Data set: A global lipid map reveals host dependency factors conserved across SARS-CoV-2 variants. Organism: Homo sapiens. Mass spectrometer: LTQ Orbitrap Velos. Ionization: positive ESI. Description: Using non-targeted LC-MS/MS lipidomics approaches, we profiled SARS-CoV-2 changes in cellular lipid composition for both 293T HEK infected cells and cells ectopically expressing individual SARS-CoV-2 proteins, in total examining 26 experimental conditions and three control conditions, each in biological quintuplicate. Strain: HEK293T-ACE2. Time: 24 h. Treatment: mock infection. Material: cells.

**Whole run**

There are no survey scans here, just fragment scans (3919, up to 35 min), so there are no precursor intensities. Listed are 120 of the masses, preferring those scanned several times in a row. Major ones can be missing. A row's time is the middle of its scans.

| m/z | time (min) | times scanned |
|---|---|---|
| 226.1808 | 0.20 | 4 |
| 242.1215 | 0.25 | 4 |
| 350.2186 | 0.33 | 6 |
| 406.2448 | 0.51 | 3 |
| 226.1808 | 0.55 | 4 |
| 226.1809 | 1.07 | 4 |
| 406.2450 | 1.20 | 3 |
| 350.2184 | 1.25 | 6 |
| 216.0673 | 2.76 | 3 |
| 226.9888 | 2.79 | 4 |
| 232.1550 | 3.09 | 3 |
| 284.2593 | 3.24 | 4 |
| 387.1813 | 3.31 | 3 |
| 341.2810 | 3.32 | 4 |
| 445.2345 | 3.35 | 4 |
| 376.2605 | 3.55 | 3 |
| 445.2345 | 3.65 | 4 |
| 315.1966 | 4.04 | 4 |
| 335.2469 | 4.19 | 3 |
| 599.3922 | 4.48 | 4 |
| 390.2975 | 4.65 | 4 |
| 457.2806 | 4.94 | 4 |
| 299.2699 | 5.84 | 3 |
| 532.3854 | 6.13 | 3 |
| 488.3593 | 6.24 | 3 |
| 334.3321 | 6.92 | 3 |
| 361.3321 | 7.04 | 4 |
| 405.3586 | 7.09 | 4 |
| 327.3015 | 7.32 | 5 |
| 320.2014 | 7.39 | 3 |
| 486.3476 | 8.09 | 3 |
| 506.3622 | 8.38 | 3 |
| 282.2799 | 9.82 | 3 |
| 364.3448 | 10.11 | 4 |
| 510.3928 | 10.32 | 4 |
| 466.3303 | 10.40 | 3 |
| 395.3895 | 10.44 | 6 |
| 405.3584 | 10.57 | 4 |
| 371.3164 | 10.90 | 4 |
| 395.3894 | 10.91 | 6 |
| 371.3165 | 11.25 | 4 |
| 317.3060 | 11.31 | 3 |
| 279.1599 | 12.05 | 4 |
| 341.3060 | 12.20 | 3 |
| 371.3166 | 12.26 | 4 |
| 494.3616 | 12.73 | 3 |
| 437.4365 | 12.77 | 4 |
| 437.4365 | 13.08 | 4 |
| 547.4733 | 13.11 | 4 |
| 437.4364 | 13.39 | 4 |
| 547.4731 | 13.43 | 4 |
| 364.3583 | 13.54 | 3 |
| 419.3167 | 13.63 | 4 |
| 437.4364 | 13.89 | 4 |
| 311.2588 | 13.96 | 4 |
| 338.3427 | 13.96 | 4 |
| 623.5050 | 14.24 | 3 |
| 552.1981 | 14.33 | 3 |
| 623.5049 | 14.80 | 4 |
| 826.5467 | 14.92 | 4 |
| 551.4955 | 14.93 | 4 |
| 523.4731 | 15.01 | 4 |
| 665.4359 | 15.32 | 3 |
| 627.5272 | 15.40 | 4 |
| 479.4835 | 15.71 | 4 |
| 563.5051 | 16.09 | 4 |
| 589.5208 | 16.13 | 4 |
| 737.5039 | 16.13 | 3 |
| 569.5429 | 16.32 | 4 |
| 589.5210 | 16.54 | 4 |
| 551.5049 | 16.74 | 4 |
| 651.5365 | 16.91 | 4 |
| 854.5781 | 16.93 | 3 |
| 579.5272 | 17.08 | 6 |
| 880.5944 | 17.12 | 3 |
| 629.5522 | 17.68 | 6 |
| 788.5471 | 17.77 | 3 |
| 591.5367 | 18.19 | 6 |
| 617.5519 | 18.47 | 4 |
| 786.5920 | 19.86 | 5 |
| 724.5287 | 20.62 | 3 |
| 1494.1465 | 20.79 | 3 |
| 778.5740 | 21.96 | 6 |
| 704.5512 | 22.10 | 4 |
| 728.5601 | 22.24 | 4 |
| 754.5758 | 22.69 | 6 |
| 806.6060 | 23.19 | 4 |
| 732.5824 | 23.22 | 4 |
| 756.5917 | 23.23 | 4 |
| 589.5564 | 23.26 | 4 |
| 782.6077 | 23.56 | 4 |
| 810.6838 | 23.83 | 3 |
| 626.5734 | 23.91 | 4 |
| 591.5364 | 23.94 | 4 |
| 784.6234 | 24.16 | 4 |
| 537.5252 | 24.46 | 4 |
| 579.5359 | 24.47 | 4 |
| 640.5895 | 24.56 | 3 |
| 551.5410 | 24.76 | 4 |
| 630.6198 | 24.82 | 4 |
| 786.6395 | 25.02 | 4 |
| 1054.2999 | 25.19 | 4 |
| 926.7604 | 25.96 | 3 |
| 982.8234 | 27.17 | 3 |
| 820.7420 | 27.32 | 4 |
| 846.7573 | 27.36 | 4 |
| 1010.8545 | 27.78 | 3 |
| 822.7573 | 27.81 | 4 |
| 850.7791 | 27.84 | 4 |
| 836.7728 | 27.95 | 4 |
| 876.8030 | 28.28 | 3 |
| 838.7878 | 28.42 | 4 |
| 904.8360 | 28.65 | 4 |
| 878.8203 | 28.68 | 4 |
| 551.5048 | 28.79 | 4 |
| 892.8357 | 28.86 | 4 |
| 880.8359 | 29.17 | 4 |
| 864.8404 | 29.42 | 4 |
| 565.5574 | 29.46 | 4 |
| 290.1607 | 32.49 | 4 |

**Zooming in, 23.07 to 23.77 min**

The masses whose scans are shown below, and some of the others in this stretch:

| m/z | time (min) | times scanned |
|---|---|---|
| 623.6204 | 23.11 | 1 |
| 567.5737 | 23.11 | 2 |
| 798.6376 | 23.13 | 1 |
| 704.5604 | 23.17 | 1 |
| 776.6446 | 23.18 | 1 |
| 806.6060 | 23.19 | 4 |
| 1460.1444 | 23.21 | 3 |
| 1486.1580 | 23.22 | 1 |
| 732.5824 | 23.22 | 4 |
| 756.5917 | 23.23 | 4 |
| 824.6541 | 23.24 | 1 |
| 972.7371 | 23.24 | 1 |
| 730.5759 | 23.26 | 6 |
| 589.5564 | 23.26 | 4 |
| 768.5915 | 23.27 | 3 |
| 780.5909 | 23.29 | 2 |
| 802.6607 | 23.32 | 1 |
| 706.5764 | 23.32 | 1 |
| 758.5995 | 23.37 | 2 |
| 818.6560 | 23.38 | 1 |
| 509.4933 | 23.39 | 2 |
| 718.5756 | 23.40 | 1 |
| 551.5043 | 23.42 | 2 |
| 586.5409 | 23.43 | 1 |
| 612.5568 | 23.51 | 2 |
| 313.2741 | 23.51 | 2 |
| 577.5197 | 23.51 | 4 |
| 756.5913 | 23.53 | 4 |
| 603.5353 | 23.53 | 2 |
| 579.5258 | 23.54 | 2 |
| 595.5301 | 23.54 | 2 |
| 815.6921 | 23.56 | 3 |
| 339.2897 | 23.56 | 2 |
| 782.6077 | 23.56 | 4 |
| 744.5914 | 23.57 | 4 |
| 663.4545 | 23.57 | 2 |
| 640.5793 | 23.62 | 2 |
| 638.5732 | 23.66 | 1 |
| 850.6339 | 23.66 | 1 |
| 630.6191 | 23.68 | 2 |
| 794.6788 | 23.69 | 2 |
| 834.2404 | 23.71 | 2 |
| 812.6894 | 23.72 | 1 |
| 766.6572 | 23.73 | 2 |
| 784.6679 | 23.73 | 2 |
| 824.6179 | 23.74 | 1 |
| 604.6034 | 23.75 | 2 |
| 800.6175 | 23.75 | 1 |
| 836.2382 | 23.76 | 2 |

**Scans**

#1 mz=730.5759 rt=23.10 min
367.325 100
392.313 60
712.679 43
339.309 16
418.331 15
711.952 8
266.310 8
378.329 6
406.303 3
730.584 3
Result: Best ion formula, uncertain: C41H81NO7P+.

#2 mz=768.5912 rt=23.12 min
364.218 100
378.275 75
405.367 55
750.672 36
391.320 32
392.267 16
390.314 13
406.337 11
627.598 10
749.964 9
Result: Best ion formula, uncertain: C44H83NO7P+. Likely class: Glycerophospholipids.
Peaks:
390.314: C21H45NO3P+
364.218: C21H33O3P+•

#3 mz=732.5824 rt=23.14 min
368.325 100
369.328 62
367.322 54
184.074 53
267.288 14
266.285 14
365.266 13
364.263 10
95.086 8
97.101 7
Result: Best ion formula, uncertain: C41H81NO7P+. Likely class: Glycerophospholipids. The selected precursor is its M+2 isotope peak.

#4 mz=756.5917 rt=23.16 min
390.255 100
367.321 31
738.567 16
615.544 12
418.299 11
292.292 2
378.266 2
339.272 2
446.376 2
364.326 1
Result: A weak lead: PA O-40:4, C43H79O7P, [M+NH4]+. This scan alone may not settle the call.
Peaks:
367.321: C23H43O3+

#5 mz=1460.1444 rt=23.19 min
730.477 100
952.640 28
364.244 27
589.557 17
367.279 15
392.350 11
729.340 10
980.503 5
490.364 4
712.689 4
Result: Best ion formula, uncertain: C82H161N2O14P2+. This ion alone may not settle the call. Some main peaks are unassigned, so the spectrum may be mixed.

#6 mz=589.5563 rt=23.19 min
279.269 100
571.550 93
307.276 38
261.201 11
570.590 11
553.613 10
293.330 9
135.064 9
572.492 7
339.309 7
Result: Best ion formula, uncertain: C39H73O3+.
Peaks:
571.550: C39H71O2+ (loss of H2O)
279.269: C19H35O+

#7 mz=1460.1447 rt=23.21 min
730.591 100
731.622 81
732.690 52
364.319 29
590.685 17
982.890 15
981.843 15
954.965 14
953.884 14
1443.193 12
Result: Ion formula C82H161N2O14P2+; adduct and structure open. This ion alone may not settle the call. Some main peaks are unassigned, so the spectrum may be mixed.

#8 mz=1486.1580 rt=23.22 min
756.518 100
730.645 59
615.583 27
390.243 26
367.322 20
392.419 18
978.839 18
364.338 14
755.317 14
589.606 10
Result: Best ion formula, uncertain: C82H164N2NaO14P2+. This ion alone may not settle the call. Some main peaks are unassigned, so the spectrum may be mixed.

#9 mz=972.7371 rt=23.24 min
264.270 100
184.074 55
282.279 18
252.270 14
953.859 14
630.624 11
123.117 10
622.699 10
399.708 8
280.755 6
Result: Small ions: 123.117 C9H15+.

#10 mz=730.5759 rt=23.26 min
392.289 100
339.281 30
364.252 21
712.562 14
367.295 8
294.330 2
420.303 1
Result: Ion formula C41H81NO7P+; adduct and structure open.

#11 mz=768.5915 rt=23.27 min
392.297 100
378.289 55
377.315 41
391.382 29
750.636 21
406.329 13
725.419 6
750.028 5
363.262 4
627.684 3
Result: A weak lead: PC 36:2, C44H84NO8P, [M+H-H2O]+.

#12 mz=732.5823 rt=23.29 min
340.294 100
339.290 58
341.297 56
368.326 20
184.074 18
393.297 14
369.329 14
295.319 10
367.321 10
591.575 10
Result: Best ion formula, uncertain: C41H81NO7P+. Likely class: Glycerophospholipids. The selected precursor is its M+2 isotope peak.

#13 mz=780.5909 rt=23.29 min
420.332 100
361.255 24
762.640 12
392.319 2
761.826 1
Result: Best ion formula, uncertain: C45H83NO7P+.

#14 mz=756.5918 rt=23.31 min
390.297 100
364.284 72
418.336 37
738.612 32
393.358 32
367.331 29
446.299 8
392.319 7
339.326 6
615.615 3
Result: Best ion formula, uncertain: C43H83NO7P+. This scan alone may not settle the call.

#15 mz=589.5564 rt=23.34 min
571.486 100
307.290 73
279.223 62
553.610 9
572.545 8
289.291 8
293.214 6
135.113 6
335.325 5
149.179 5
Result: Ion formula C39H73O3+; adduct and structure open. This scan alone may not settle the call. Some main peaks are unassigned, so the spectrum may be mixed.

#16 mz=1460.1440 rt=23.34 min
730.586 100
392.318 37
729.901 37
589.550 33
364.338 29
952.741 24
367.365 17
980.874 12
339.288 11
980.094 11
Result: Ion formula C82H161N2O14P2+; adduct and structure open. This ion alone may not settle the call. Some main peaks are unassigned, so the spectrum may be mixed.

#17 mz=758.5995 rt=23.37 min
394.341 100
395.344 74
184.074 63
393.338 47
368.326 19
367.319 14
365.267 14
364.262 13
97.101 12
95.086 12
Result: Small ions: 97.101 C7H13+, 95.086 C7H11+.

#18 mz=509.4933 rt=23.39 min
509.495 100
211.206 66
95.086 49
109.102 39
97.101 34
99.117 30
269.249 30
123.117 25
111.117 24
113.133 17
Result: Best ion formula, uncertain: C33H65O3+.
Peaks:
509.495: C33H65O3+ precursor
269.249: C17H33O2+
211.206: C14H27O+
123.117: C9H15+
113.133: C8H17+
111.117: C8H15+
109.102: C8H13+
99.117: C7H15+
97.101: C7H13+
95.086: C7H11+

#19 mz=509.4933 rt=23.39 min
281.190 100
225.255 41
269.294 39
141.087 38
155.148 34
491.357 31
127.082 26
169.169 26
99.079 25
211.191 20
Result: Best ion formula, uncertain: C33H65O3+. This scan alone may not settle the call. Some main peaks are unassigned, so the spectrum may be mixed.

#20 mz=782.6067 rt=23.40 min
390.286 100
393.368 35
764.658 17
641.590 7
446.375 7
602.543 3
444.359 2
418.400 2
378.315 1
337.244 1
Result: Best ion formula, uncertain: C45H85NO7P+.

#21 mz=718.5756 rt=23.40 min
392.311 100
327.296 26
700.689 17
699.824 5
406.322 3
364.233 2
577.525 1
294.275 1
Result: Best ion formula, uncertain: C40H81NO7P+. Likely class: Glycerophospholipids.

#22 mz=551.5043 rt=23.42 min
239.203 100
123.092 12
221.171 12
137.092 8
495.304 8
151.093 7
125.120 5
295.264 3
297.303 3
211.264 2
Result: Ion formula C35H67O4+; adduct and structure open. This scan alone may not settle the call. Some main peaks are unassigned, so the spectrum may be mixed.

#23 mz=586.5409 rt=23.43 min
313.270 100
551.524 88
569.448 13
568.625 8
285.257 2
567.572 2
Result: Ion formula C35H72NO5+; adduct and structure open. This scan alone may not settle the call. Some main peaks are unassigned, so the spectrum may be mixed.

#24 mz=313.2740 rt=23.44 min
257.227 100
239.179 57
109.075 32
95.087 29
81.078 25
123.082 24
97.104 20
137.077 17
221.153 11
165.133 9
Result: Best ion formula, uncertain: C19H37O3+. Some main peaks are unassigned, so the spectrum may be mixed.

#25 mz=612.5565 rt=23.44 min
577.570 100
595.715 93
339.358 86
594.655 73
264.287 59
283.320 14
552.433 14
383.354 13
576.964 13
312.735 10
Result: Best ion formula, uncertain: C37H74NO5+. Some main peaks are unassigned, so the spectrum may be mixed.

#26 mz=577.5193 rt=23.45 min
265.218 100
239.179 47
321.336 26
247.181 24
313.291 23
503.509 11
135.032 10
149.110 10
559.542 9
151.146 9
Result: Best ion formula, uncertain: C37H69O4+.
Peaks:
313.291: C23H37+
265.218: C17H29O2+

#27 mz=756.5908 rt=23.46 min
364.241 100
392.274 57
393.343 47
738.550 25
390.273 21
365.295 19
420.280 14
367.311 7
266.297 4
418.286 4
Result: Best ion formula, uncertain: C43H83NO7P+. This scan alone may not settle the call.
Peaks:
365.295: C22H39NO3+•

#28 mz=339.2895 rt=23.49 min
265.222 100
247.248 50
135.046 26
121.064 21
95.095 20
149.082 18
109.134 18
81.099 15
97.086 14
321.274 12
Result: Best ion formula, uncertain: C21H39O3+. This scan alone may not settle the call. Some main peaks are unassigned, so the spectrum may be mixed.

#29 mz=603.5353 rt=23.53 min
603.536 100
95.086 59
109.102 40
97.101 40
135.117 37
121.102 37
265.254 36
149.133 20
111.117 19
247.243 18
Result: Ion C39H71O4+, likely [M+H-H2O]+ of C39H72O5; structure open.
Peaks:
603.536: C39H71O4+ precursor
265.254: C18H33O+
247.243: C18H31+
149.133: C11H17+
135.117: C10H15+
121.102: C9H13+
111.117: C8H15+
109.102: C8H13+
97.101: C7H13+
95.086: C7H11+

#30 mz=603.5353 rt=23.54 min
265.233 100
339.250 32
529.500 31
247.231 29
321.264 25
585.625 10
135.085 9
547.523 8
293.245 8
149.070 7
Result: Best ion formula, uncertain: C39H71O4+. Some main peaks are unassigned, so the spectrum may be mixed.

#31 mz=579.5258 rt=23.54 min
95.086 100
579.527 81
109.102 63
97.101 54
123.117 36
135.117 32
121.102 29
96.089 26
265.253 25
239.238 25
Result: Small ions: 135.117 C10H15+, 123.117 C9H15+, 121.102 C9H13+, 109.102 C8H13+, 97.101 C7H13+, 95.086 C7H11+. Formula candidates: C39H67N2O+, score 0.10.

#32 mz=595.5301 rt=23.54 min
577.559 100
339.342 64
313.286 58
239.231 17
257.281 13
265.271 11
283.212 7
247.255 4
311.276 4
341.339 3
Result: Best ion formula, uncertain: C37H71O5+. This ion alone may not settle the call. Some main peaks are unassigned, so the spectrum may be mixed.

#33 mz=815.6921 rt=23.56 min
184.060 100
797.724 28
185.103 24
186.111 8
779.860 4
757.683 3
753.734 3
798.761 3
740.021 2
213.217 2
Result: Best ion formula, uncertain: C47H94N2O6P+. The selected precursor is its M+2 isotope peak.

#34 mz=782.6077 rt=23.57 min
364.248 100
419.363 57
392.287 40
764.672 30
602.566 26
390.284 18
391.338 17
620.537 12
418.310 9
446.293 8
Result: Best ion formula, uncertain: C45H85NO7P+. Likely class: Glycerophospholipids.
Peaks:
391.338: C29H43+
364.248: C21H34NO4+

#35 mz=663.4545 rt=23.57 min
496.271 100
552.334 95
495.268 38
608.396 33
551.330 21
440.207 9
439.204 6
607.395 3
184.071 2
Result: Likely Tris(2,4-di-tert-butylphenyl)phosphate, CC(C)(C)c1ccc(OP(=O)(Oc2ccc(C(C)(C)C)cc2C(C)(C)C)Oc2ccc(C(C)(C)C)cc2C(C)(C)C)c(C(C)(C)C)c1 (C42H63O4P, [M+H]+).

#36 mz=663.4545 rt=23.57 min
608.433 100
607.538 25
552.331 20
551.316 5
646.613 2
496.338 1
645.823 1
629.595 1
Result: Ion formula C42H64O4P+; adduct and structure open. This scan alone may not settle the call.

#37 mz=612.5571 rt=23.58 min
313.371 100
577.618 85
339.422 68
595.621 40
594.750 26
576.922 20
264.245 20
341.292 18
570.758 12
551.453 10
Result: Best ion formula, uncertain: C37H74NO5+. Some main peaks are unassigned, so the spectrum may be mixed.

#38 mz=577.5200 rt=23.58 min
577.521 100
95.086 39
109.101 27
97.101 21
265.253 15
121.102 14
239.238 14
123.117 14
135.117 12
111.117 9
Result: Ion formula C37H69O4+; adduct and structure open. Likely class: Glycerolipids.
Peaks:
577.521: C37H69O4+ precursor
265.253: C18H33O+
239.238: C16H31O+
135.117: C10H15+
123.117: C9H15+
121.102: C9H13+
111.117: C8H15+
109.101: C8H13+
97.101: C7H13+
95.086: C7H11+

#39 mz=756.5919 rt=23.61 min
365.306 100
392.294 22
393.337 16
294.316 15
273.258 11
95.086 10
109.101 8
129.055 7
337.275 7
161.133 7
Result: Ion formula C43H83NO7P+; adduct and structure open. Likely class: Glycerophospholipids.
Peaks:
393.337: C25H45O3+
392.294: C20H43NO4P+
365.306: C23H41O3+
337.275: C21H37O3+
294.316: C20H40N+
273.258: C20H33+
161.133: C12H17+
129.055: C6H9O3+
109.101: C8H13+
95.086: C7H11+

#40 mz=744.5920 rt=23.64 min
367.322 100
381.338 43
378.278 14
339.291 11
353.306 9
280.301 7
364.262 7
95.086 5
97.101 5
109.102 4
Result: Ion C42H83NO7P+, likely [M+H]+ of C42H82NO7P; structure open.
Peaks:
381.338: C24H45O3+
378.278: C19H41NO4P+
367.322: C23H43O3+
364.262: C18H39NO4P+
353.306: C22H41O3+
339.291: C21H39O3+
280.301: C19H38N+
97.101: C7H13+
95.086: C7H11+

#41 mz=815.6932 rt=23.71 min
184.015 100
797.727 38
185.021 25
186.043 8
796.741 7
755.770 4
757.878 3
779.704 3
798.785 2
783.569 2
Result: A weak lead: SM 42:2;O2, C47H93N2O6P, [M+H]+. The selected precursor is its M+2 isotope peak.

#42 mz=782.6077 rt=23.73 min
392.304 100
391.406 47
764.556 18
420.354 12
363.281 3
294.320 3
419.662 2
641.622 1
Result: Best ion formula, uncertain: C45H85NO7P+. This scan alone may not settle the call.

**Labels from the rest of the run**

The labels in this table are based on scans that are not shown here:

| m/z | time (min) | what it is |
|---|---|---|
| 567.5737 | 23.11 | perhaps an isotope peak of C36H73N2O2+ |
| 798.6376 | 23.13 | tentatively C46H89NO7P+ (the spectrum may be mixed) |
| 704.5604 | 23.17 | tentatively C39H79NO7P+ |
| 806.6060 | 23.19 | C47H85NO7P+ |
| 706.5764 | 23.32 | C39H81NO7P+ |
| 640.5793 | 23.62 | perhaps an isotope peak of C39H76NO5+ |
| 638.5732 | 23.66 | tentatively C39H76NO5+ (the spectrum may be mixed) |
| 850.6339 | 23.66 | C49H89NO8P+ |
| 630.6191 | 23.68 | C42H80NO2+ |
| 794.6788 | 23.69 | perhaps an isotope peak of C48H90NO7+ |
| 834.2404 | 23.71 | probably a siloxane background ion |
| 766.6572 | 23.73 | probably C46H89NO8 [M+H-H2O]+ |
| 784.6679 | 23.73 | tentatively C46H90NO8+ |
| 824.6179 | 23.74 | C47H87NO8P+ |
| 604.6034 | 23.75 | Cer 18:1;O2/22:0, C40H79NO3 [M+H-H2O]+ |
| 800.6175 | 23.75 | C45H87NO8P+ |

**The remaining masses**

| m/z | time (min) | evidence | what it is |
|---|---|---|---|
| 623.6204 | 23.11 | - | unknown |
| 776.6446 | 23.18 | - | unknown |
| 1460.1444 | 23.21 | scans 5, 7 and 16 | tentatively C82H161N2O14P2+ (the spectrum may be mixed) |
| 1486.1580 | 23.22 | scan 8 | tentatively C82H164N2NaO14P2+ (the spectrum may be mixed) |
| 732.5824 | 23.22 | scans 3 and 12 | perhaps an isotope peak of C41H81NO7P+ |
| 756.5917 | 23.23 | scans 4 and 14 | tentatively PA O-40:4, C43H79O7P [M+NH4]+ |
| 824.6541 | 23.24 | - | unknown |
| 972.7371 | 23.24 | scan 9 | unknown |
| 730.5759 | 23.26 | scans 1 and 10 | tentatively C41H81NO7P+ |
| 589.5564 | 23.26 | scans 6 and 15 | tentatively C39H73O3+ |
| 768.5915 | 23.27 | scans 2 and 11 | tentatively PC 36:2, C44H84NO8P [M+H-H2O]+ |
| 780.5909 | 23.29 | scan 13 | tentatively C45H83NO7P+ |
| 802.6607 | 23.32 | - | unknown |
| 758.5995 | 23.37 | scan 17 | unknown |
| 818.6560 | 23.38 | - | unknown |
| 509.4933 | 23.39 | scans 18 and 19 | tentatively C33H65O3+ |
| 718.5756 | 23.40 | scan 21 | tentatively C40H81NO7P+ |
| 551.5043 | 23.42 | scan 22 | probably C35H67O4+ (the spectrum may be mixed) |
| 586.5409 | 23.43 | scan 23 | probably C35H72NO5+ (the spectrum may be mixed) |
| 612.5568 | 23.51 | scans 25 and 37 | tentatively C37H74NO5+ (the spectrum may be mixed) |
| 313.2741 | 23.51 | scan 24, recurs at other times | tentatively C19H37O3+ (the spectrum may be mixed) (perhaps background, or a peak's tail) |
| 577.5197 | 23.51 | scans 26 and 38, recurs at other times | tentatively C37H69O4+ (perhaps background, or a peak's tail) |
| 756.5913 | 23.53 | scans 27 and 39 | tentatively C43H83NO7P+ |
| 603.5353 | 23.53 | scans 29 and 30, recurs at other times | probably C39H72O5 [M+H-H2O]+ (perhaps background, or a peak's tail) |
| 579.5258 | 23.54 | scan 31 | unknown |
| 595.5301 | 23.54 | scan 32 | tentatively C37H71O5+ (the spectrum may be mixed) |
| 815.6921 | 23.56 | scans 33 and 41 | perhaps an isotope peak of C47H94N2O6P+ |
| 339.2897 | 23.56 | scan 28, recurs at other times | tentatively C21H39O3+ (the spectrum may be mixed) (perhaps background, or a peak's tail) |
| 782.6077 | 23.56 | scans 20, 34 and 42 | tentatively C45H85NO7P+ |
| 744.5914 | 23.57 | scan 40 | probably C42H82NO7P [M+H]+ |
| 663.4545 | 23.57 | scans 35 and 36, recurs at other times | likely Tris(2,4-di-tert-butylphenyl)phosphate, C42H63O4P [M+H]+, usually a lab contaminant (perhaps background, or a peak's tail) |
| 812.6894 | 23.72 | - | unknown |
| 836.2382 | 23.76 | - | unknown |